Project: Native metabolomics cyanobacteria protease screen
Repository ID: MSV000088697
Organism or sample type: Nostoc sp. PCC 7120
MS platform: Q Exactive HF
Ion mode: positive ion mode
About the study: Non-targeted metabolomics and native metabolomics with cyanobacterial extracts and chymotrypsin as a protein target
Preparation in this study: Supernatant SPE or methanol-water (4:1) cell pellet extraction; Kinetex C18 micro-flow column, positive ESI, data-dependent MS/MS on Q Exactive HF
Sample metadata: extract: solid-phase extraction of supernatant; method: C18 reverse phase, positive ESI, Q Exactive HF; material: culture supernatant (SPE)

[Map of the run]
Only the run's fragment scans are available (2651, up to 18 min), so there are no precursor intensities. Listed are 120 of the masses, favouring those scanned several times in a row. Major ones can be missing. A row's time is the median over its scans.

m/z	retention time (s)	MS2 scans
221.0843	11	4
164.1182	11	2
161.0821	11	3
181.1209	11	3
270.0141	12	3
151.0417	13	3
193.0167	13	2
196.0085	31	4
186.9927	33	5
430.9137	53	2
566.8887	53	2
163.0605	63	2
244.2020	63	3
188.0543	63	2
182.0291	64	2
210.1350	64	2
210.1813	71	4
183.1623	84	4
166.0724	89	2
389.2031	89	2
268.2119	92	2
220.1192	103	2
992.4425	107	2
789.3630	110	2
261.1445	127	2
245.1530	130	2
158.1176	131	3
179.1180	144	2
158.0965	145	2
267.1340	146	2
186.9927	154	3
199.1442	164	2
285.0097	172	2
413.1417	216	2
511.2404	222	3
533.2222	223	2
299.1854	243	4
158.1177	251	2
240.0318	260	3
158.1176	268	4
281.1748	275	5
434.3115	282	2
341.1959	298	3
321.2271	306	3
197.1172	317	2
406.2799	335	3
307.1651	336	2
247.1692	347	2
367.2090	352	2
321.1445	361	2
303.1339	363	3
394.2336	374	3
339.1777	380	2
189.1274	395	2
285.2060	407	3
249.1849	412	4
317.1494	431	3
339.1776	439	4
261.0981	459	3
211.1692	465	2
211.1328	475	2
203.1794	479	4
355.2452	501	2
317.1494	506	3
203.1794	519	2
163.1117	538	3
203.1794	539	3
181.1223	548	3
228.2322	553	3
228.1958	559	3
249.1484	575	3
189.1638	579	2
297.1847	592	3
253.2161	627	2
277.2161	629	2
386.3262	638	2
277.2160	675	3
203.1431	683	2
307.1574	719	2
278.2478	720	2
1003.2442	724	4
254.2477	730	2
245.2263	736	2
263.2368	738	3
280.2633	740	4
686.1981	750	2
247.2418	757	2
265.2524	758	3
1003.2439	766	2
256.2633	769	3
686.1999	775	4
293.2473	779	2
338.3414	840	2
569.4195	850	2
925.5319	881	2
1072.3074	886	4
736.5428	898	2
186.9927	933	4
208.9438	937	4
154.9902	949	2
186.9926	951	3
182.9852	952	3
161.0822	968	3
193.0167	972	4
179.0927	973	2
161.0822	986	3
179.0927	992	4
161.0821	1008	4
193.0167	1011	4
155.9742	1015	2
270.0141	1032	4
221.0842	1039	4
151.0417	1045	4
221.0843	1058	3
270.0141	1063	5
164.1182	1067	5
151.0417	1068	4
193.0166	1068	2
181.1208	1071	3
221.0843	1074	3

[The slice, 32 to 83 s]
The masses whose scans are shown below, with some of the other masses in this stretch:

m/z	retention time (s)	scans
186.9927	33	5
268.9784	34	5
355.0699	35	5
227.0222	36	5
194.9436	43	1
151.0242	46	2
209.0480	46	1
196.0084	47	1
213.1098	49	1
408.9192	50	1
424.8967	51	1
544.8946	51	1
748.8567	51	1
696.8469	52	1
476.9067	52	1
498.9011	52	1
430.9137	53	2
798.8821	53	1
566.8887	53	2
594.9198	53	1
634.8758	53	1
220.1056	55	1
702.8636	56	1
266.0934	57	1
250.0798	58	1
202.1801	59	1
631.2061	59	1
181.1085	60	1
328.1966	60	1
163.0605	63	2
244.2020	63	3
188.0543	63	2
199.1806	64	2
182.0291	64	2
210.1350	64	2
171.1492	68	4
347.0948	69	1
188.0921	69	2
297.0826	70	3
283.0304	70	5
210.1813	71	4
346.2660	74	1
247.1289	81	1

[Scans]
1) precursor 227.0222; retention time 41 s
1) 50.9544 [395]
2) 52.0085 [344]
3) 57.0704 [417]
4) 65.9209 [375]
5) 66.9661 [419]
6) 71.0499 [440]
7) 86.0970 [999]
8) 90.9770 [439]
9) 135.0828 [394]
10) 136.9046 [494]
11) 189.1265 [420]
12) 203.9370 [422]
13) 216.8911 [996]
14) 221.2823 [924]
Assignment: Likely inorganic or metal-containing ion. This scan alone may not settle the call. Confidence 0.78.

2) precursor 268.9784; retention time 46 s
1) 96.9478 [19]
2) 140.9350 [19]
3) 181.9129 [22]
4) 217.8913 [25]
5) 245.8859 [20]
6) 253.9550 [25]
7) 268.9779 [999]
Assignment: Likely inorganic or metal-containing ion. Confidence 0.65.

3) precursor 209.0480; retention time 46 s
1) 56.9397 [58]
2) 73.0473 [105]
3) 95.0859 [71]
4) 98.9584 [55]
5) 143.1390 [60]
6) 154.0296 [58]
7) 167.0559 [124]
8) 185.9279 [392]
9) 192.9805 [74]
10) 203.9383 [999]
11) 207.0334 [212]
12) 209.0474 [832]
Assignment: Likely inorganic or metal-containing ion. Confidence 0.80.

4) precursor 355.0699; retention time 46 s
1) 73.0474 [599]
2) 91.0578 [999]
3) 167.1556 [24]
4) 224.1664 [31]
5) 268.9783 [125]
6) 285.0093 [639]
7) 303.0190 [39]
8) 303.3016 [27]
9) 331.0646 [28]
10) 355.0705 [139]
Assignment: Likely siloxane background ion. Confidence 0.95.

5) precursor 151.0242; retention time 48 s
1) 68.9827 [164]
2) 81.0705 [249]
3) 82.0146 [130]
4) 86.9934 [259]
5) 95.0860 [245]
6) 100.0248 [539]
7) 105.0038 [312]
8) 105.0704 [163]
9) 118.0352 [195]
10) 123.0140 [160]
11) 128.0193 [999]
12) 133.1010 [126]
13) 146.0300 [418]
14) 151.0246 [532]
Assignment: Formula: undetermined. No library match.

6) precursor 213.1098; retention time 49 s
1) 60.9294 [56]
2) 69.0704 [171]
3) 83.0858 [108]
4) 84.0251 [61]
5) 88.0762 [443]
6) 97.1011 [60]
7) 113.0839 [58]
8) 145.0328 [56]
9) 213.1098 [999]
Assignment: Low-mass fragments fit 97.1011 C7H13+, 88.0762 C4H10NO+, 83.0858 C6H11+, 69.0704 C5H9+. Formula: undetermined. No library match.

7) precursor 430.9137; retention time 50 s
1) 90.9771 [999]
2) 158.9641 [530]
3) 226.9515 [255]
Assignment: Likely salt cluster ion. Confidence 0.84.

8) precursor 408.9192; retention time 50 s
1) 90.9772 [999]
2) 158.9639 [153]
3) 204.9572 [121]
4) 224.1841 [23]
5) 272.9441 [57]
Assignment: Likely inorganic or metal-containing ion. Confidence 0.80.

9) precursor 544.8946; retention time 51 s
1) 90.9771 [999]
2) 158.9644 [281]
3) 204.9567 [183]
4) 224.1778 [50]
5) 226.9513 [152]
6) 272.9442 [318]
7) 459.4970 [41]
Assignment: Likely inorganic or metal-containing ion. Confidence 0.80.

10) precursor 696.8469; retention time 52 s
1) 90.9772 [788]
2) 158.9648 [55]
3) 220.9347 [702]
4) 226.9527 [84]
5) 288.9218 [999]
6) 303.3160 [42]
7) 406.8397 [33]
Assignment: Likely inorganic or metal-containing ion. Confidence 0.80.

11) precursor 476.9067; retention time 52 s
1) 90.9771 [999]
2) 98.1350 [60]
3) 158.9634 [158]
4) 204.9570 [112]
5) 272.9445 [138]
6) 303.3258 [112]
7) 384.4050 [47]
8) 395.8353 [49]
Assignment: Likely inorganic or metal-containing ion. Confidence 0.80.

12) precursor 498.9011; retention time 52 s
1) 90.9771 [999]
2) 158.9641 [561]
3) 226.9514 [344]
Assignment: Likely salt cluster ion. Confidence 0.96.

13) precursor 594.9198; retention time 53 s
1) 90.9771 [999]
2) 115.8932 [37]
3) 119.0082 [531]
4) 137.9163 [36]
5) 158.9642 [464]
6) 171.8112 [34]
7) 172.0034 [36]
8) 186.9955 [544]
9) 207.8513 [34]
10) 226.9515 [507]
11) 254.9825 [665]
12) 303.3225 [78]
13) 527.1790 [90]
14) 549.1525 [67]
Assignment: Likely inorganic or metal-containing ion. Confidence 0.65.

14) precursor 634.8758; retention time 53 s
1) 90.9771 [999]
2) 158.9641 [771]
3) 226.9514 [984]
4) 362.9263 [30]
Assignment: Likely salt cluster ion. Confidence 0.80.

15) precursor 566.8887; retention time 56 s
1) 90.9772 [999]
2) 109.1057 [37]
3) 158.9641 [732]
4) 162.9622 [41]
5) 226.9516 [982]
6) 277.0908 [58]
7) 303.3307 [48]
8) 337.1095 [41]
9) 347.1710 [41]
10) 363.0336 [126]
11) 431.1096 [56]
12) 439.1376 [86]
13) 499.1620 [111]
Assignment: Likely salt cluster ion. Confidence 0.80.

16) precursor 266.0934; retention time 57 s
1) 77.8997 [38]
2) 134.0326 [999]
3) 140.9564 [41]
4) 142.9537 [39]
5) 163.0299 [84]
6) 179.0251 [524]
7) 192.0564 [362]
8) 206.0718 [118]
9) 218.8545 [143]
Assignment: Composition C10H17N3NaO2S+; not identified further. This ion alone may not settle the call. Confidence 0.94.
Assigned peaks:
  134.0326 = C4H5N3NaO+ (loss of C6H12OS)
  163.0299 = C6H8N2NaS+ (loss of C4H9NO2)
  179.0251 = C6H8N2NaOS+ (loss of C4H9NO)
  192.0564 = C7H11N3NaS+ (loss of C3H6O2)
  206.0718 = C8H13N3NaS+ (loss of C2H4O2)

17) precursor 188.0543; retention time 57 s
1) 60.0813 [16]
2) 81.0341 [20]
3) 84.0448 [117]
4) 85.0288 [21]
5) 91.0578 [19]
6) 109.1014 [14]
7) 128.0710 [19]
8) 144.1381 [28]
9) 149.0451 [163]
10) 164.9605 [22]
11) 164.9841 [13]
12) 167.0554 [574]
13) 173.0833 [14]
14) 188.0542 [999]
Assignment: Likely siloxane background ion. Confidence 0.95.

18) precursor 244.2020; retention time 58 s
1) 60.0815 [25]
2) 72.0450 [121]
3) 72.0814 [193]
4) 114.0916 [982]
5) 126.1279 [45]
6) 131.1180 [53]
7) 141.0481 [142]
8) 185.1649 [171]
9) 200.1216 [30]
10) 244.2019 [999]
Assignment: Composition C12H26N3O2+; not identified further. Confidence 1.00. Class: Carboxylic acids and derivatives.
Assigned peaks:
  72.0450 = C3H6NO+ (loss of C9H20N2O)
  72.0814 = C4H10N+ (loss of C8H16N2O2)
  114.0916 = C6H12NO+ (loss of C6H14N2O)
  126.1279 = C8H16N+ (loss of C4H10N2O2)
  131.1180 = C6H15N2O+ (loss of C6H11NO)
  185.1649 = C10H21N2O+ (loss of C2H5NO)
  244.2019 = C12H26N3O2+ precursor

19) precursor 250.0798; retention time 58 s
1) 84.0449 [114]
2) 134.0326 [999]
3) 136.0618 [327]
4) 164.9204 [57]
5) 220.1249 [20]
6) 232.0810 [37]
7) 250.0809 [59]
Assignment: Likely formula C9H13N3O4 ([M+Na]+, ion C9H13N3NaO4+). Confidence 0.82.
Assigned peaks:
  84.0449 = C4H6NO+ (loss of C5H7N2NaO3)
  134.0326 = C4H5N3NaO+ (loss of C5H8O3)
  250.0809 = C9H13N3NaO4+ precursor
Possible structures for C9H13N3O4 [M+Na]+ (probability):
  Deoxycytidine, N=c1ccn(C2CC(O)C(CO)O2)c(O)n1: 15%
  something else: 85%

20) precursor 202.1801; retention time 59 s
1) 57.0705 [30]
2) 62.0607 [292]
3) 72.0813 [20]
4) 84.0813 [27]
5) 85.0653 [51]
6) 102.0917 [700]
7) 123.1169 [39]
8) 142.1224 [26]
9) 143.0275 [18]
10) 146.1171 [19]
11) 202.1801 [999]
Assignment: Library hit: 4-Hydroxy-1-(2-hydroxyethyl)-2,2,6,6-tetramethylpiperidine; C11H23NO2; [M+H]+; CC1(C)CC(O)CC(C)(C)N1CCO.
Assigned peaks:
  57.0705 = C4H9+ (loss of C7H15NO2)
  62.0607 = C2H8NO+ (loss of C9H16O)
  84.0813 = C5H10N+ tetrahydropyridinium (piperidine type)
  85.0653 = C5H9O+ (loss of C6H15NO)
  102.0917 = C5H12NO+ (loss of C6H12O)
  123.1169 = C9H15+
  146.1171 = C7H16NO2+ (loss of C4H8)
  202.1801 = C11H24NO2+ precursor

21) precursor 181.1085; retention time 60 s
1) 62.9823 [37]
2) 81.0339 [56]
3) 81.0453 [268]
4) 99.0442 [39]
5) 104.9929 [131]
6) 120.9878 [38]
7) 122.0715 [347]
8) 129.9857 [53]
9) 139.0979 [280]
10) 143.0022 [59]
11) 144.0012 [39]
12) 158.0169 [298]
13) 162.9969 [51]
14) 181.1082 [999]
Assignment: Tentatively N-[(4-amino-2-methylpyrimidin-5-yl)methyl]acetamide, CC(=O)NCc1cnc(C)nc1N (C8H12N4O, [M+H]+). This scan alone may not settle the call. Confidence 0.61.
Assigned peaks:
  81.0339 = C5H5O+ (loss of C3H8N4)
  81.0453 = C4H5N2+ (loss of C4H8N2O)
  122.0715 = C6H8N3+ (loss of C2H5NO)
  139.0979 = C6H11N4+ (loss of C2H2O)
  181.1082 = C8H13N4O+ precursor
Possible structures for C8H12N4O [M+H]+ (probability):
  N-[(4-amino-2-methylpyrimidin-5-yl)methyl]acetamide, CC(=O)NCc1cnc(C)nc1N: 61%
  something else: 39%

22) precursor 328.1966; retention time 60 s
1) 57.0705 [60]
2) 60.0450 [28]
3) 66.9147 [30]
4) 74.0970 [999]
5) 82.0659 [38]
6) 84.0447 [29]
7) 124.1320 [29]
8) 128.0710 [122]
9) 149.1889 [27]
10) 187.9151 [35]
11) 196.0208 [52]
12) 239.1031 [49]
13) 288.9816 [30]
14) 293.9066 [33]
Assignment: Low-mass fragments fit 128.0710 C6H10NO2+, 74.0970 C4H12N+. Formula candidates: C13H30NO8+, score 0.58. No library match.

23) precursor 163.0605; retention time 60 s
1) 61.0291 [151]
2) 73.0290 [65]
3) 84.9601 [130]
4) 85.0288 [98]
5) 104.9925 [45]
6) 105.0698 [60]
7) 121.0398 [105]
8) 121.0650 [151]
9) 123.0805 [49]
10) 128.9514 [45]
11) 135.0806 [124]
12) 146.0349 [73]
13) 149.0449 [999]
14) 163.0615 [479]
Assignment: Composition C6H11O5+; not identified further. This scan alone may not settle the call. Confidence 0.91.
Assigned peaks:
  61.0291 = C2H5O2+ (loss of C4H6O3)
  73.0290 = C3H5O2+ (loss of C3H6O3)
  85.0288 = C4H5O2+ (loss of C2H6O3)
  149.0449 = C5H9O5+ (loss of CH2)
  163.0615 = C6H11O5+ precursor

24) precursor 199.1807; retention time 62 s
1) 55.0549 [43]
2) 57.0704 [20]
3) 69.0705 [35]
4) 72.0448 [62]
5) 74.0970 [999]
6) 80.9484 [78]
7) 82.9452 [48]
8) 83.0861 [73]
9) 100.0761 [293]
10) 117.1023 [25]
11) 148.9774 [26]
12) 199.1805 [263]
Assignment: Likely formula C11H22N2O ([M+H]+, ion C11H23N2O+). Confidence 0.95. Class: Organic carbonic acids and derivatives.
Assigned peaks:
  55.0549 = C4H7+ (loss of C7H16N2O)
  72.0448 = C3H6NO+ (loss of C8H17N)
  74.0970 = C4H12N+ (loss of C7H11NO)
  83.0861 = C6H11+ (loss of C5H12N2O)
  100.0761 = C5H10NO+ (loss of C6H13N)
  199.1805 = C11H23N2O+ precursor
Possible structures for C11H22N2O [M+H]+ (probability):
  3-cyclohexyl-1,1-diethylurea, CCN(CC)C(=O)NC1CCCCC1: 20%
  something else: 80%

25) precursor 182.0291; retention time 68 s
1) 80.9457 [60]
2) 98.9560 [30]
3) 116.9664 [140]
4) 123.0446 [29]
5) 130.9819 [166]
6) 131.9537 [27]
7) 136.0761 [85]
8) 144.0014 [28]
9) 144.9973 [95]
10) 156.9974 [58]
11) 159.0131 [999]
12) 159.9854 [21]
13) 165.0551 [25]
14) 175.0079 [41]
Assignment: Likely inorganic or metal-containing ion. This scan alone may not settle the call. Confidence 0.78.

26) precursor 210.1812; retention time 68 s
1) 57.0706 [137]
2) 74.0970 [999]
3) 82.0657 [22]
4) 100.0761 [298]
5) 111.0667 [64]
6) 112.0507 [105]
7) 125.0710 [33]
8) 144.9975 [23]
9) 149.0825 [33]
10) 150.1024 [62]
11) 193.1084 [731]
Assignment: Low-mass fragments fit 74.0970 C4H12N+. Formula: undetermined. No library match.

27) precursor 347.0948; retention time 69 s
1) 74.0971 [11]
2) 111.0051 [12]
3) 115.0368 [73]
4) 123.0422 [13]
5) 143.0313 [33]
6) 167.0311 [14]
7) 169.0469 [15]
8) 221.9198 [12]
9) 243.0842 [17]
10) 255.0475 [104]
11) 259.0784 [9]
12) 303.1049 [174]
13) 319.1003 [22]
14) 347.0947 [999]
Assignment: Ion formula probably C12H20NaO10+. Confidence 0.78.
Assigned peaks:
  111.0051 = C3H4NaO3+
  115.0368 = C3H8NaO3+
  123.0422 = C5H8NaO2+
  143.0313 = C4H8NaO4+
  167.0311 = C6H8NaO4+ (loss of C6H12O6)
  169.0469 = C6H10NaO4+ (loss of C6H10O6)
  243.0842 = C9H16NaO6+ (loss of C3H4O4)
  255.0475 = C9H12NaO7+ (loss of C3H8O3)
  303.1049 = C11H20NaO8+ (loss of CO2)
  319.1003 = C11H20NaO9+ (loss of CO)
  347.0947 = C12H20NaO10+ precursor

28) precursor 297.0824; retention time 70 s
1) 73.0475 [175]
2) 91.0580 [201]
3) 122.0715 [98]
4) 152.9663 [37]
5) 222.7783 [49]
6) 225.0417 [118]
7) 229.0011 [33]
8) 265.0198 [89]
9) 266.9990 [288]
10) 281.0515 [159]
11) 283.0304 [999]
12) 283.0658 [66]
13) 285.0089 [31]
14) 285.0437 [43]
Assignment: Probably not a sample metabolite as such: iron adduct ion, FeC10H25O4S+. Confidence 0.68.

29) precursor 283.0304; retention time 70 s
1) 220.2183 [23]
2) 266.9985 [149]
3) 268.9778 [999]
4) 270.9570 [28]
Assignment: Likely inorganic or metal-containing ion. Confidence 0.80.

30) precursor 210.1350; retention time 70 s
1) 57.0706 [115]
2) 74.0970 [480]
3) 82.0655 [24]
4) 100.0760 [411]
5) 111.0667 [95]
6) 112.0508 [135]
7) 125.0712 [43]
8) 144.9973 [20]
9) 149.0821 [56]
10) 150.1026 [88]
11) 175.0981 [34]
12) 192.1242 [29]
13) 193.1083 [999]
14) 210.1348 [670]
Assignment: Likely formula C9H15N5O ([M+H]+, ion C9H16N5O+). Confidence 0.94.
Assigned peaks:
  57.0706 = C4H9+ (loss of C5H7N5O)
  74.0970 = C4H12N+ (loss of C5H4N4O)
  100.0760 = C5H10NO+ (loss of C4H6N4)
  111.0667 = C4H7N4+ (loss of C5H9NO)
  112.0508 = C4H6N3O+ (loss of C5H10N2)
  125.0712 = C6H9N2O+ (loss of C3H7N3)
  149.0821 = C7H9N4+ (loss of C2H7NO)
  150.1026 = C8H12N3+ (loss of CH4N2O)
  193.1083 = C9H13N4O+ (loss of NH3)
  210.1348 = C9H16N5O+ precursor
Possible structures for C9H15N5O [M+H]+ (probability):
  5-[(4-aminopyrimidin-2-yl)amino]pentanamide, NC(=O)CCCCNc1nccc(N)n1: 15%
  something else: 85%

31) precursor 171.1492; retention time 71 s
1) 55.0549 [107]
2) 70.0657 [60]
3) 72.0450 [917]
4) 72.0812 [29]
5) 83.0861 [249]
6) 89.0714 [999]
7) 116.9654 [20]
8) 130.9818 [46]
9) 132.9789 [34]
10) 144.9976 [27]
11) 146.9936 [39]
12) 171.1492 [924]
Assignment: Likely formula C9H18N2O ([M+H]+, ion C9H19N2O+). Confidence 0.90.
Assigned peaks:
  55.0549 = C4H7+ (loss of C5H12N2O)
  70.0657 = C4H8N+ (loss of C5H11NO)
  72.0450 = C3H6NO+ (loss of C6H13N)
  83.0861 = C6H11+ (loss of C3H8N2O)
  89.0714 = C3H9N2O+ (loss of C6H10)
  171.1492 = C9H19N2O+ precursor
Possible structures for C9H18N2O [M+H]+ (probability):
  3-Cyclohexyl-1,1-dimethylurea, CN(C)C(=O)NC1CCCCC1: 28%
  something else: 72%

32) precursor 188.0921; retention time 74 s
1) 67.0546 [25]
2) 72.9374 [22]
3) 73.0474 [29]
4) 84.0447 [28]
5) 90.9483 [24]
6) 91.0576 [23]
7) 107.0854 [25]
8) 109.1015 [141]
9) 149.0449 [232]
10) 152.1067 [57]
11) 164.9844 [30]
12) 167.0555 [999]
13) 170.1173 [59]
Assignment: Likely siloxane background ion. Confidence 0.95.

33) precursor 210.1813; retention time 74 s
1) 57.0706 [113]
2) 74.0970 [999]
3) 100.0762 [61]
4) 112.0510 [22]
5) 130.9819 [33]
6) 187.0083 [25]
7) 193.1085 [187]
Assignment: Low-mass fragments fit 74.0970 C4H12N+. Formula: undetermined. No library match.

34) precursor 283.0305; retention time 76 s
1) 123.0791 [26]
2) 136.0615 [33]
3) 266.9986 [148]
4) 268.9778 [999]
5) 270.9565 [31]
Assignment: Likely inorganic or metal-containing ion. Confidence 0.80.

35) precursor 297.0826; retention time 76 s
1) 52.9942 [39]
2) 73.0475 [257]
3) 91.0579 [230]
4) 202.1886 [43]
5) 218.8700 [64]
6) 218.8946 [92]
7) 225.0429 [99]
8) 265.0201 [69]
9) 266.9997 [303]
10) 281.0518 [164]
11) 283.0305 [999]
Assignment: Probably not a sample metabolite as such: iron adduct ion, FeC10H25O4S+. Confidence 0.68.

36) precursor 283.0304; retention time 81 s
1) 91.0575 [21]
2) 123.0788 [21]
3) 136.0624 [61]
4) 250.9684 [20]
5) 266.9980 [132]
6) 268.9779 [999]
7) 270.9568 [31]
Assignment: Likely inorganic or metal-containing ion. Confidence 0.80.

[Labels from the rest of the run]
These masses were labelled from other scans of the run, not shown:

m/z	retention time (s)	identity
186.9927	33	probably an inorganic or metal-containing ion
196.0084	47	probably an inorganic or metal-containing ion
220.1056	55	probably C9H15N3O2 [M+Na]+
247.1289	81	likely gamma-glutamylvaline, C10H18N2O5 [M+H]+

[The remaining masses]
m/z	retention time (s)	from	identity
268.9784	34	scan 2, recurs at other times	probably an inorganic or metal-containing ion (perhaps background, or a peak's tail)
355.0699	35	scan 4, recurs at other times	probably a siloxane background ion (perhaps background, or a peak's tail)
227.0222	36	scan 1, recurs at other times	probably an inorganic or metal-containing ion (perhaps background, or a peak's tail)
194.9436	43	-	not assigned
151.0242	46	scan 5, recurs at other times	not assigned (perhaps background, or a peak's tail)
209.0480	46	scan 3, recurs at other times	probably an inorganic or metal-containing ion (perhaps background, or a peak's tail)
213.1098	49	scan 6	not assigned
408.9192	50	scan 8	probably an inorganic or metal-containing ion
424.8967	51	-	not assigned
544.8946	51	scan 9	probably an inorganic or metal-containing ion
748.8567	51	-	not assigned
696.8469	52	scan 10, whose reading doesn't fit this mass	not assigned
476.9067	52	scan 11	probably an inorganic or metal-containing ion
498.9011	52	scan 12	probably a salt cluster ion
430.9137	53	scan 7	probably a salt cluster ion
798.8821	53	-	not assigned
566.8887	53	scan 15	probably a salt cluster ion
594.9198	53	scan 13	probably an inorganic or metal-containing ion
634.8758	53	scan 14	probably a salt cluster ion
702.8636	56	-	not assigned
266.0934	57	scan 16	probably C10H17N3NaO2S+
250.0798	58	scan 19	probably C9H13N3O4 [M+Na]+
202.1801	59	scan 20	putatively 4-Hydroxy-1-(2-hydroxyethyl)-2,2,6,6-tetramethylpiperidine, C11H23NO2 [M+H]+, usually a lab contaminant
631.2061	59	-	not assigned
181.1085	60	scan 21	tentatively N-[(4-amino-2-methylpyrimidin-5-yl)methyl]acetamide, C8H12N4O [M+H]+
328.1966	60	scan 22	not assigned
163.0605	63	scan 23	probably C6H11O5+
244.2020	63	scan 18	C12H26N3O2+
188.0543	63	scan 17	probably a siloxane background ion
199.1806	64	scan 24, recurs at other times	probably C11H22N2O [M+H]+ (perhaps background, or a peak's tail)
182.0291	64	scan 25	probably an inorganic or metal-containing ion
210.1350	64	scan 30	probably C9H15N5O [M+H]+
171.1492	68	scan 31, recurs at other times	probably C9H18N2O [M+H]+ (perhaps background, or a peak's tail)
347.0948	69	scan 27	tentatively C12H20NaO10+
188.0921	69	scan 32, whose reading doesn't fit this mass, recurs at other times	not assigned (perhaps background, or a peak's tail)
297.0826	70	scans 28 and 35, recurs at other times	probably an iron adduct ion (perhaps background, or a peak's tail)
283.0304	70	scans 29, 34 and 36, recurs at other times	probably an inorganic or metal-containing ion (perhaps background, or a peak's tail)
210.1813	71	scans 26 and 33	not assigned
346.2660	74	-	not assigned